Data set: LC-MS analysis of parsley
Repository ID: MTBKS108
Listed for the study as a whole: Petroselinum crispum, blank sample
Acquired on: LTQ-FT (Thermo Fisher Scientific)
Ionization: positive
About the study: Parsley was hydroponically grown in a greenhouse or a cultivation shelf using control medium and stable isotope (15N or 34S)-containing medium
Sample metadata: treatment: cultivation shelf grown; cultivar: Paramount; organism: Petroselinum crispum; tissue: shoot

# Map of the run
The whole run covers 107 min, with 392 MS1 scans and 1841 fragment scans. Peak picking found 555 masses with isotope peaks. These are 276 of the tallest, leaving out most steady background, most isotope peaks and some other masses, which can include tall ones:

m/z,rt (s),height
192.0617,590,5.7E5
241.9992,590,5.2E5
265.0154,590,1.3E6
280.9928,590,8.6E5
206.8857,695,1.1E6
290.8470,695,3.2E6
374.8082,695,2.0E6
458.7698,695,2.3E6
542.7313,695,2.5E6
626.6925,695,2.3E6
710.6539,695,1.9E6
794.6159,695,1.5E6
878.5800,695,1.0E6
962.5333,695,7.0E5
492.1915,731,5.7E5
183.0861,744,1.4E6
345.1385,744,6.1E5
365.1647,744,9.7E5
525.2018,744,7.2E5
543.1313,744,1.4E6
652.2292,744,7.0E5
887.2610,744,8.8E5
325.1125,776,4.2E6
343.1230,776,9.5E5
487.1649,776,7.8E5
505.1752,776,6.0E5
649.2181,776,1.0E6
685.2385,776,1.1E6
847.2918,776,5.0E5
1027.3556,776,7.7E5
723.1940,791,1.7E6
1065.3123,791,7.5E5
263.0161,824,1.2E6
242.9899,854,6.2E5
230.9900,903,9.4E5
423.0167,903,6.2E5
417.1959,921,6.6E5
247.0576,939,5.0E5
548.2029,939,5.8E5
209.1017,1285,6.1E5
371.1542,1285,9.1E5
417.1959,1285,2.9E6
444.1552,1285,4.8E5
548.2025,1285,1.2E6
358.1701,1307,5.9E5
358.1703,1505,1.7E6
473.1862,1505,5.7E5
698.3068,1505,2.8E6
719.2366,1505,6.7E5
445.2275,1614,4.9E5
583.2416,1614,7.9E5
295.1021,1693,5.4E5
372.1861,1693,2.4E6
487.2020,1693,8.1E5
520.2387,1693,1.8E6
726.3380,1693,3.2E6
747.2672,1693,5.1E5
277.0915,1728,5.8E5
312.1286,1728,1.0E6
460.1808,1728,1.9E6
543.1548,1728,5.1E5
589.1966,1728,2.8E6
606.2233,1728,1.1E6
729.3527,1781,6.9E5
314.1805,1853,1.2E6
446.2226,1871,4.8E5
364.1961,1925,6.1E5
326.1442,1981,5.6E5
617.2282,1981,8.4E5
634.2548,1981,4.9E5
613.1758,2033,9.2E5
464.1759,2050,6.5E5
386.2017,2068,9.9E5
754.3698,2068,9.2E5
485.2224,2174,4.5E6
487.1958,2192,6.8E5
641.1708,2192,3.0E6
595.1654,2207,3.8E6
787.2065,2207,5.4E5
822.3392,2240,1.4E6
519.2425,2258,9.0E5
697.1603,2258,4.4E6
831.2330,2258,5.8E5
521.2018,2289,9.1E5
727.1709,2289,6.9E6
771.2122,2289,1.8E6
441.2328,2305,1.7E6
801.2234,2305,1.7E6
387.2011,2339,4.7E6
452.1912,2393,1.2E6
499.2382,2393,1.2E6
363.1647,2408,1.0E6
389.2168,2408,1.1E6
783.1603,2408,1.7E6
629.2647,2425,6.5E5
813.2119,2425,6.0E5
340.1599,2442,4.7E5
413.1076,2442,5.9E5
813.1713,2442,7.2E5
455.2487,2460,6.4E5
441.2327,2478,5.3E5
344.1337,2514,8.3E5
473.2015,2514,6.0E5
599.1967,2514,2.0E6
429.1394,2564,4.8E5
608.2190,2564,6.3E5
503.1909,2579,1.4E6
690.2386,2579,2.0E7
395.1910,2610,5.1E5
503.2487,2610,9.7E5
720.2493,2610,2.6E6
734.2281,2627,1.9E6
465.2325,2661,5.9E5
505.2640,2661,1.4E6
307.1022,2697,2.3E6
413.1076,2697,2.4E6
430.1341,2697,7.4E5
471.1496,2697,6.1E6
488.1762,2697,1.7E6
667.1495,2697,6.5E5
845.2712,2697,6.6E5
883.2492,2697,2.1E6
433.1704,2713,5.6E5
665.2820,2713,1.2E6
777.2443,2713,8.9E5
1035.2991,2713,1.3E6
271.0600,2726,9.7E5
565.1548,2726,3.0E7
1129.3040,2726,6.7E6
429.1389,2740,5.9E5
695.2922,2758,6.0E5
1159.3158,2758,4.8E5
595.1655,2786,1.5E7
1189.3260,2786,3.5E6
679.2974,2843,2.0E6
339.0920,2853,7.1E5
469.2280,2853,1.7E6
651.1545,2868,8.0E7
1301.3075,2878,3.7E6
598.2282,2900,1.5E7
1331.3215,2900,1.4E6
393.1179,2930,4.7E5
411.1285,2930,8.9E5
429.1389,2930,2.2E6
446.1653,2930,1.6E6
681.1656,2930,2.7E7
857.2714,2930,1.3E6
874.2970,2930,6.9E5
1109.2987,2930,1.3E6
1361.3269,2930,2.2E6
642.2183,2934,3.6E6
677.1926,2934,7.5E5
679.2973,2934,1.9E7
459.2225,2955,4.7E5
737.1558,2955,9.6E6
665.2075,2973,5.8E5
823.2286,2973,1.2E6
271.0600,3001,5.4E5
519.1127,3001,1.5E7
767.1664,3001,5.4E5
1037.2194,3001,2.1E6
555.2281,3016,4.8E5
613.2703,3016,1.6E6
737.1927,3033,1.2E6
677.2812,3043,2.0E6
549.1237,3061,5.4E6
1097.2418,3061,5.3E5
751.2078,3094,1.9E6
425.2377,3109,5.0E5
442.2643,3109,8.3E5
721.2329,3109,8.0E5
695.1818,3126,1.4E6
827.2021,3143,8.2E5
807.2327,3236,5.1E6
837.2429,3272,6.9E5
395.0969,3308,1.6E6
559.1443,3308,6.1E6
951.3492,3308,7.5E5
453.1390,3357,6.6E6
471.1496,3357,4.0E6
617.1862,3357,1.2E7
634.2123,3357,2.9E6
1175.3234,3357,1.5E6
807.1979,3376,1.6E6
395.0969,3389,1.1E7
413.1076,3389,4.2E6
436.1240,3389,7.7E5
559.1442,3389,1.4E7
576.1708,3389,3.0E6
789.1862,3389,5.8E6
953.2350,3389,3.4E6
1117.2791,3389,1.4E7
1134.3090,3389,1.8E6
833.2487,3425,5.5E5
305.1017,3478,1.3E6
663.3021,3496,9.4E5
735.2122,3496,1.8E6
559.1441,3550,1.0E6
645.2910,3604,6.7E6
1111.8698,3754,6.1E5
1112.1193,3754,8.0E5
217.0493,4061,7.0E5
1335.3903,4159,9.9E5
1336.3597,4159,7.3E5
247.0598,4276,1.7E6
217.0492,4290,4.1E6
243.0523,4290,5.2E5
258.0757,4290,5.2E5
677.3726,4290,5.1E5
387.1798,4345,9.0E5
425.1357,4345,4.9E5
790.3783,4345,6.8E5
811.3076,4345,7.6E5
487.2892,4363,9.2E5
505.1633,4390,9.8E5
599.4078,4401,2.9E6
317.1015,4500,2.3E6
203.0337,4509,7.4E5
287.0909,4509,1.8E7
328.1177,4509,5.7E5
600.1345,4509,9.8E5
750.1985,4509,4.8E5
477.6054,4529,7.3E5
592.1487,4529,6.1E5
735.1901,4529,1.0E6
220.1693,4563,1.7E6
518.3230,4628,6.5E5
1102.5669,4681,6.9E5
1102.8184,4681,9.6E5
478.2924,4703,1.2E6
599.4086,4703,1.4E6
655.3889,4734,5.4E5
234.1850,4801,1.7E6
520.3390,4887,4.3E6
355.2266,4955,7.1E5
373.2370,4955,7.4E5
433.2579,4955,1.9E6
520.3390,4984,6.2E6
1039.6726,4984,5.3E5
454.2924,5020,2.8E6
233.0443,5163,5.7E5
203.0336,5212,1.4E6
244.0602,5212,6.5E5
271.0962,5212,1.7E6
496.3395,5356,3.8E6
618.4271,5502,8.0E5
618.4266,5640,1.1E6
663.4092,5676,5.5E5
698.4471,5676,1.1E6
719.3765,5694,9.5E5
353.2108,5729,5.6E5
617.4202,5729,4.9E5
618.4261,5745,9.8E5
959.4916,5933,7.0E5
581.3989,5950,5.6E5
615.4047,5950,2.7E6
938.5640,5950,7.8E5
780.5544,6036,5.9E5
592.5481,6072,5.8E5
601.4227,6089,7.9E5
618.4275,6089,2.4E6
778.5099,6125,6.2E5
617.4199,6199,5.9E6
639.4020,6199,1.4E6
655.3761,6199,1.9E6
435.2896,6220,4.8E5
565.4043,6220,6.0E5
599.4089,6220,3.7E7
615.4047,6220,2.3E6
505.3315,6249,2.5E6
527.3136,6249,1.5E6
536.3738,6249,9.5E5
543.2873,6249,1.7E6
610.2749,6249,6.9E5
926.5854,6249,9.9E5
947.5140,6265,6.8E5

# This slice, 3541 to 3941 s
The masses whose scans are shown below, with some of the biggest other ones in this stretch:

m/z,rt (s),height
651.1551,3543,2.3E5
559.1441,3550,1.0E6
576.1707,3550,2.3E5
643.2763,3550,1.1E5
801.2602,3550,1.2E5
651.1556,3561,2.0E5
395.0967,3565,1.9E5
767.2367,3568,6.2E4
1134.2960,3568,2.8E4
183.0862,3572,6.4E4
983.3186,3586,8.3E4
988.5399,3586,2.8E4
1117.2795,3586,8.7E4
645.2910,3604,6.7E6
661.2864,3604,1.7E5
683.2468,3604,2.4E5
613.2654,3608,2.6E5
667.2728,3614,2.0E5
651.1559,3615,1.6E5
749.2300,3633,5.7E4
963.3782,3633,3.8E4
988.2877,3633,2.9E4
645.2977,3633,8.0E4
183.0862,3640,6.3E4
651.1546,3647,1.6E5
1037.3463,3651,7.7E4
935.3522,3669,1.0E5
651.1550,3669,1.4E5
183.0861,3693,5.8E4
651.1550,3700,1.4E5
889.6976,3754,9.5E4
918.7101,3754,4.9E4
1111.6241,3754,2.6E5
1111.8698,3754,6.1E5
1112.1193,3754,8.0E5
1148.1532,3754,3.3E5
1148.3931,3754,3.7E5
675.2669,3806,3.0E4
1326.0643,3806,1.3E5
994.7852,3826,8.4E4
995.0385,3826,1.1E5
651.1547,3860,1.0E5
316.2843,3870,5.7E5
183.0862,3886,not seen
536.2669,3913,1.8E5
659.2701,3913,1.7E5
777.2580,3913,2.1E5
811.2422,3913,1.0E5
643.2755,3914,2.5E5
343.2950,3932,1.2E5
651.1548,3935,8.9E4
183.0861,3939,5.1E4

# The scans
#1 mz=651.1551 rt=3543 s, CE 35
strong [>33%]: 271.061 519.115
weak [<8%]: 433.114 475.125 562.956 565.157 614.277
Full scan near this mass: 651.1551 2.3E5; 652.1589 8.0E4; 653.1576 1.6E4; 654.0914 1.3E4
Assigned ions: 565.157 C26H29O14+, 519.115 C24H23O13+, 433.114 C21H21O10+, 271.061 C15H11O5+. Likely formula C29H30O17 ([M+H]+, ion C29H31O17+). (p = 0.73)

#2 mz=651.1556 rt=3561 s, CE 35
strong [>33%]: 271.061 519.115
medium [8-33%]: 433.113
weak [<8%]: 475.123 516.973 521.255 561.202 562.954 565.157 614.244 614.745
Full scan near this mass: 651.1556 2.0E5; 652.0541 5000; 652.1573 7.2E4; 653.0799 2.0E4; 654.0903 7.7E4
Likely formula C29H30O17 ([M+H]+, ion C29H31O17+). (p = 0.73)

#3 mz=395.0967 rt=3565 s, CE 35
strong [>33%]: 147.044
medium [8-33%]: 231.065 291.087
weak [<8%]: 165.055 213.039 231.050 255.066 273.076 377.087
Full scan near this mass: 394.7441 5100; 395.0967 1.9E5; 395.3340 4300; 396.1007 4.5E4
Peaks explained: 291.087 C15H15O6+, 231.065 C13H11O4+, 147.044 C9H7O2+. Ion formula C18H19O10+; adduct and structure open. (p = 0.99) Class: Cinnamic acids and derivatives.

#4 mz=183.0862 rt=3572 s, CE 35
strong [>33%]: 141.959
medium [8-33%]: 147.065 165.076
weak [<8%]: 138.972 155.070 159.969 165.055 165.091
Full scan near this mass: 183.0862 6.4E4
Assigned product ions: 165.076 C6H13O5+, 147.065 C6H11O4+. Ion formula C6H15O6+; adduct and structure open. Some main peaks are unassigned, so the spectrum may be mixed.

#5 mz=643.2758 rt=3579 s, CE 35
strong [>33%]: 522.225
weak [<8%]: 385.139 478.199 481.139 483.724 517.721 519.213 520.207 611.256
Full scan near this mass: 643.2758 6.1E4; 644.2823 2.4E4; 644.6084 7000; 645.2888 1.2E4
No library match. Formula candidates: C35H39N4O8+ 0.17.

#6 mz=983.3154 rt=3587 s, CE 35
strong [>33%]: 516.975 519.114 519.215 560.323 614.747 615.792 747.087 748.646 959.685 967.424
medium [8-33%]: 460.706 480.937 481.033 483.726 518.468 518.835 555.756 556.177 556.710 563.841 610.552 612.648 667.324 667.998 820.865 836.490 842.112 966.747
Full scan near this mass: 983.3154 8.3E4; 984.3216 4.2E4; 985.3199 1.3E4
Best ion formula, uncertain: C46H56NaO22+. Some main peaks are unassigned, so the spectrum may be mixed.

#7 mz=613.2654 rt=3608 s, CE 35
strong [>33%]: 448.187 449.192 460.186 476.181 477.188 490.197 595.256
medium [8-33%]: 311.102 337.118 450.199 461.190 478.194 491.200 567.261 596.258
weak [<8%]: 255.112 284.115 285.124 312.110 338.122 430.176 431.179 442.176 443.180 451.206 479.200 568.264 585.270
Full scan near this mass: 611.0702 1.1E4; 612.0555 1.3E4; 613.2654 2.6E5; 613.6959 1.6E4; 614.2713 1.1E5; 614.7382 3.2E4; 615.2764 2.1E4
Fragments: 460.186 C26H26N3O5+, 448.187 C25H26N3O5+. Best ion formula, uncertain: C34H37N4O7+. (p = 0.81) Class: Tetrapyrroles and derivatives.

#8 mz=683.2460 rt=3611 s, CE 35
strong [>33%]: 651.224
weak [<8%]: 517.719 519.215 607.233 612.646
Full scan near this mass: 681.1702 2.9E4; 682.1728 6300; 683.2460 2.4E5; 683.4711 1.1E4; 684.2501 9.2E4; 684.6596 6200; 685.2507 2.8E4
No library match. Formula candidates: C39H39O11+ 0.11.

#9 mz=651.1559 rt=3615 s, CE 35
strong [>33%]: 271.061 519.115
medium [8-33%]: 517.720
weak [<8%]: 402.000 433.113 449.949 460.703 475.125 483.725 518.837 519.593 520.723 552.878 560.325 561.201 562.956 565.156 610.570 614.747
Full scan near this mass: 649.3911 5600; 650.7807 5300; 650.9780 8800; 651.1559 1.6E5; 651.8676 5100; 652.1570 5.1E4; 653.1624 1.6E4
Best ion formula, uncertain: C29H31O17+. This spectrum alone may not be enough to confirm it. (p = 0.84)

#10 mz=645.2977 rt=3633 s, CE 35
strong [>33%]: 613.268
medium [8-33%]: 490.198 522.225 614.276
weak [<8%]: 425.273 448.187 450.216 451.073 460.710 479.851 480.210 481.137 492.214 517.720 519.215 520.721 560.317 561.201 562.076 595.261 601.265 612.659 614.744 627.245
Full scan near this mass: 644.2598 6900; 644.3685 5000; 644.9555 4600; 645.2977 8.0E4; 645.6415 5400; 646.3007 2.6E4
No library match. Formula candidates: C38H43F2N2O3S+ 0.37.

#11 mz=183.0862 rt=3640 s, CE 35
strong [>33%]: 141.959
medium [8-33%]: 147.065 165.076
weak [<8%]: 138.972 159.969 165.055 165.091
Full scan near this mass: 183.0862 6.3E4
Ion formula C6H15O6+; adduct and structure open. Some main peaks are unassigned, so the spectrum may be mixed.

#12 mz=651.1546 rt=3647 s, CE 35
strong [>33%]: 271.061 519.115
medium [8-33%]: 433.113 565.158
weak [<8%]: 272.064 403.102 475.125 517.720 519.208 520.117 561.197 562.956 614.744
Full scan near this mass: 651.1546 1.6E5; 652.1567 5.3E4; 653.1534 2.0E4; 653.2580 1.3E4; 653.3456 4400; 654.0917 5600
Likely formula C29H30O17 ([M+H]+, ion C29H31O17+). (p = 0.73)

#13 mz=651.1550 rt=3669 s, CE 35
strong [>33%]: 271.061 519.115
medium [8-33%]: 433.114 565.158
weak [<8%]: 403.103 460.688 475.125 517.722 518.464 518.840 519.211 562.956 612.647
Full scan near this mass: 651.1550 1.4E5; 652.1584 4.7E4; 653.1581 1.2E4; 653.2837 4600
Assigned ions: 519.115 C24H23O13+, 433.114 C21H21O10+, 271.061 C15H11O5+. Likely formula C29H30O17 ([M+H]+, ion C29H31O17+). (p = 0.73)

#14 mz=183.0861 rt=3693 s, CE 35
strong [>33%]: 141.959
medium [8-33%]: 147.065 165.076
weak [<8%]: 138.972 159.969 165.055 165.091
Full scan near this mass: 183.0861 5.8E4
Ion formula C6H15O6+; adduct and structure open. Some main peaks are unassigned, so the spectrum may be mixed.

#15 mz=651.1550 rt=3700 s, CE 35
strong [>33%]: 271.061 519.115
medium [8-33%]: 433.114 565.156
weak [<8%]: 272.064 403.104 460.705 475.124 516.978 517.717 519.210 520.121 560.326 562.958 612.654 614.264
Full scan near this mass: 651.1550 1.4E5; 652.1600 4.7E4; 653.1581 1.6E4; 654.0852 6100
Likely formula C29H30O17 ([M+H]+, ion C29H31O17+). (p = 0.73)

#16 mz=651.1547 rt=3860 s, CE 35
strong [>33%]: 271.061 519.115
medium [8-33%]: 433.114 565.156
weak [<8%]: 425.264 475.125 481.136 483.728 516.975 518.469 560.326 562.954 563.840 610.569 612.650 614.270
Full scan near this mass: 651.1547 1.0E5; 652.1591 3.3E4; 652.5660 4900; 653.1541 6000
Likely formula C29H30O17 ([M+H]+, ion C29H31O17+). (p = 0.72)

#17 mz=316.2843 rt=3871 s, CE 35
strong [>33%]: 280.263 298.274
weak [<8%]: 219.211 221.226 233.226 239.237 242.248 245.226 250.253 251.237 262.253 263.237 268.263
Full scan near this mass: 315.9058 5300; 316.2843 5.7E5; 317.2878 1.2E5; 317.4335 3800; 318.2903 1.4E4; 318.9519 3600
Likely formula C18H37NO3 ([M+H]+, ion C18H38NO3+). (p = 0.96)

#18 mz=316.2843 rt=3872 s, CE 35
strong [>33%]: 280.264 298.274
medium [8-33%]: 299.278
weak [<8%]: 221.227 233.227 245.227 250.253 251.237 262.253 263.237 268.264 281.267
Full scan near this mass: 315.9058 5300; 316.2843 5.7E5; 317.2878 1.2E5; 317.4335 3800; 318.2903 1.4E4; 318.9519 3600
Likely formula C18H37NO3 ([M+H]+, ion C18H38NO3+). (p = 0.98)

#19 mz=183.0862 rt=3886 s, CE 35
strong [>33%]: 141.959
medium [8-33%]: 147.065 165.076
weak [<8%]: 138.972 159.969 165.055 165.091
Assigned ions: 165.076 C6H13O5+, 147.065 C6H11O4+. Ion formula C6H15O6+; adduct and structure open. Some main peaks are unassigned, so the spectrum may be mixed.

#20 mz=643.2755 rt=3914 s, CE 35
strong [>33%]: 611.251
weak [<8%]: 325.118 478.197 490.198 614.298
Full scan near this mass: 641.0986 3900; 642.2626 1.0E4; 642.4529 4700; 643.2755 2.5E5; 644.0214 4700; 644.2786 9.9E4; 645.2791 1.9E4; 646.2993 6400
Likely Ep-PxB-6, C=CC1=C(C)C(=Cc2[nH]c(C3c4[nH]c(Cc5[nH]c(C=O)c(C)c5CCO)c(C)c4C(=O)C3C(=O)OC)c(CCC(=O)O)c2C)NC1=O (C35H38N4O8, [M+H]+). (p = 0.81). Class: Tetrapyrroles and derivatives.
Possible structures for C35H38N4O8 [M+H]+ (probability):
  Ep-PxB-6, C=CC1=C(C)C(=Cc2[nH]c(C3c4[nH]c(Cc5[nH]c(C=O)c(C)c5CCO)c(C)c4C(=O)C3C(=O)OC)c(CCC(=O)O)c2C)NC1=O (0.81)
  none of these (0.19)

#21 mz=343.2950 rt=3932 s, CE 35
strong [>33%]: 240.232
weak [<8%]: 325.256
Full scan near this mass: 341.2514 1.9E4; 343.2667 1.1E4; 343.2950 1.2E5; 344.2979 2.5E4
Ion formula C19H39N2O3+; adduct and structure open. (p = 0.98)

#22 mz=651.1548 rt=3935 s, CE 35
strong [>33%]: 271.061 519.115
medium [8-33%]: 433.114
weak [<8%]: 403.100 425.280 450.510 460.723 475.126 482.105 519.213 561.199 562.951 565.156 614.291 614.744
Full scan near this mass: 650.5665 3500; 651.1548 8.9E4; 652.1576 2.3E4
Likely formula C29H30O17 ([M+H]+, ion C29H31O17+). (p = 0.72)

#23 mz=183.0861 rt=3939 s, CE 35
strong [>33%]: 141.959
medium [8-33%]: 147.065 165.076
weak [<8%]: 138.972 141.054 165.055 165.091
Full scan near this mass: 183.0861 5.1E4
Fragment formulas: 165.076 C6H13O5+, 147.065 C6H11O4+. Ion formula C6H15O6+; adduct and structure open. Some main peaks are unassigned, so the spectrum may be mixed.

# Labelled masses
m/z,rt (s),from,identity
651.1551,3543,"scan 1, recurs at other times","probably C29H30O17 [M+H]+ (perhaps background, or a peak's tail)"
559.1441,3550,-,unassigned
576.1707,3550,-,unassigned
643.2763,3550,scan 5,unassigned
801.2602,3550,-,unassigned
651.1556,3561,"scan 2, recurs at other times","probably C29H30O17 [M+H]+ (perhaps background, or a peak's tail)"
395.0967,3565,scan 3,C18H19O10+
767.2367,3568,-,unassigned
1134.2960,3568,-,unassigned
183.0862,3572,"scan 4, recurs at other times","probably C6H15O6+ (the spectrum may be mixed) (perhaps background, or a peak's tail)"
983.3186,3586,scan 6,tentatively C46H56NaO22+ (the spectrum may be mixed)
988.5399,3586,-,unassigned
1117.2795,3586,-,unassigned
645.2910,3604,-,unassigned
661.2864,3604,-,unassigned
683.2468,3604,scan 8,unassigned
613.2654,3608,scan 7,tentatively C34H37N4O7+
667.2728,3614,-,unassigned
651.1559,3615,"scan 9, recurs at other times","tentatively C29H31O17+ (perhaps background, or a peak's tail)"
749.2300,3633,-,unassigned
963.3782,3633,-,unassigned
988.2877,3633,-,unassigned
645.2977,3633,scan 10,unassigned
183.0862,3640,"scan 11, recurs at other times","probably C6H15O6+ (the spectrum may be mixed) (perhaps background, or a peak's tail)"
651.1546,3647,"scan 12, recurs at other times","probably C29H30O17 [M+H]+ (perhaps background, or a peak's tail)"
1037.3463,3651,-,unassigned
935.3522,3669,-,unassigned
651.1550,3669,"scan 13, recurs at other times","probably C29H30O17 [M+H]+ (perhaps background, or a peak's tail)"
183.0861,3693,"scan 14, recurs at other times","probably C6H15O6+ (the spectrum may be mixed) (perhaps background, or a peak's tail)"
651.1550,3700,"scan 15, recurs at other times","probably C29H30O17 [M+H]+ (perhaps background, or a peak's tail)"
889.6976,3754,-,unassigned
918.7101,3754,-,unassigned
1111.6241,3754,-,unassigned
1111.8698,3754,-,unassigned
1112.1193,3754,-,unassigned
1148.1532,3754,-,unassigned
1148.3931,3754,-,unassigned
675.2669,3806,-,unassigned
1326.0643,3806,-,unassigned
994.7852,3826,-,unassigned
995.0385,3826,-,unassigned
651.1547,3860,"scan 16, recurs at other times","probably C29H30O17 [M+H]+ (perhaps background, or a peak's tail)"
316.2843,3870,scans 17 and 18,probably C18H37NO3 [M+H]+
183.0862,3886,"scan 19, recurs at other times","probably C6H15O6+ (the spectrum may be mixed) (not in the survey scan, so doubtful) (perhaps background, or a peak's tail)"
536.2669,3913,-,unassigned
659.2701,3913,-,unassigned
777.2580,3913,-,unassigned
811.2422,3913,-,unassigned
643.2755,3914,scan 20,"likely Ep-PxB-6, C35H38N4O8 [M+H]+"
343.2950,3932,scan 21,C19H39N2O3+
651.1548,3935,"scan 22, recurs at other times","probably C29H30O17 [M+H]+ (perhaps background, or a peak's tail)"
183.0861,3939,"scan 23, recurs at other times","probably C6H15O6+ (the spectrum may be mixed) (perhaps background, or a peak's tail)"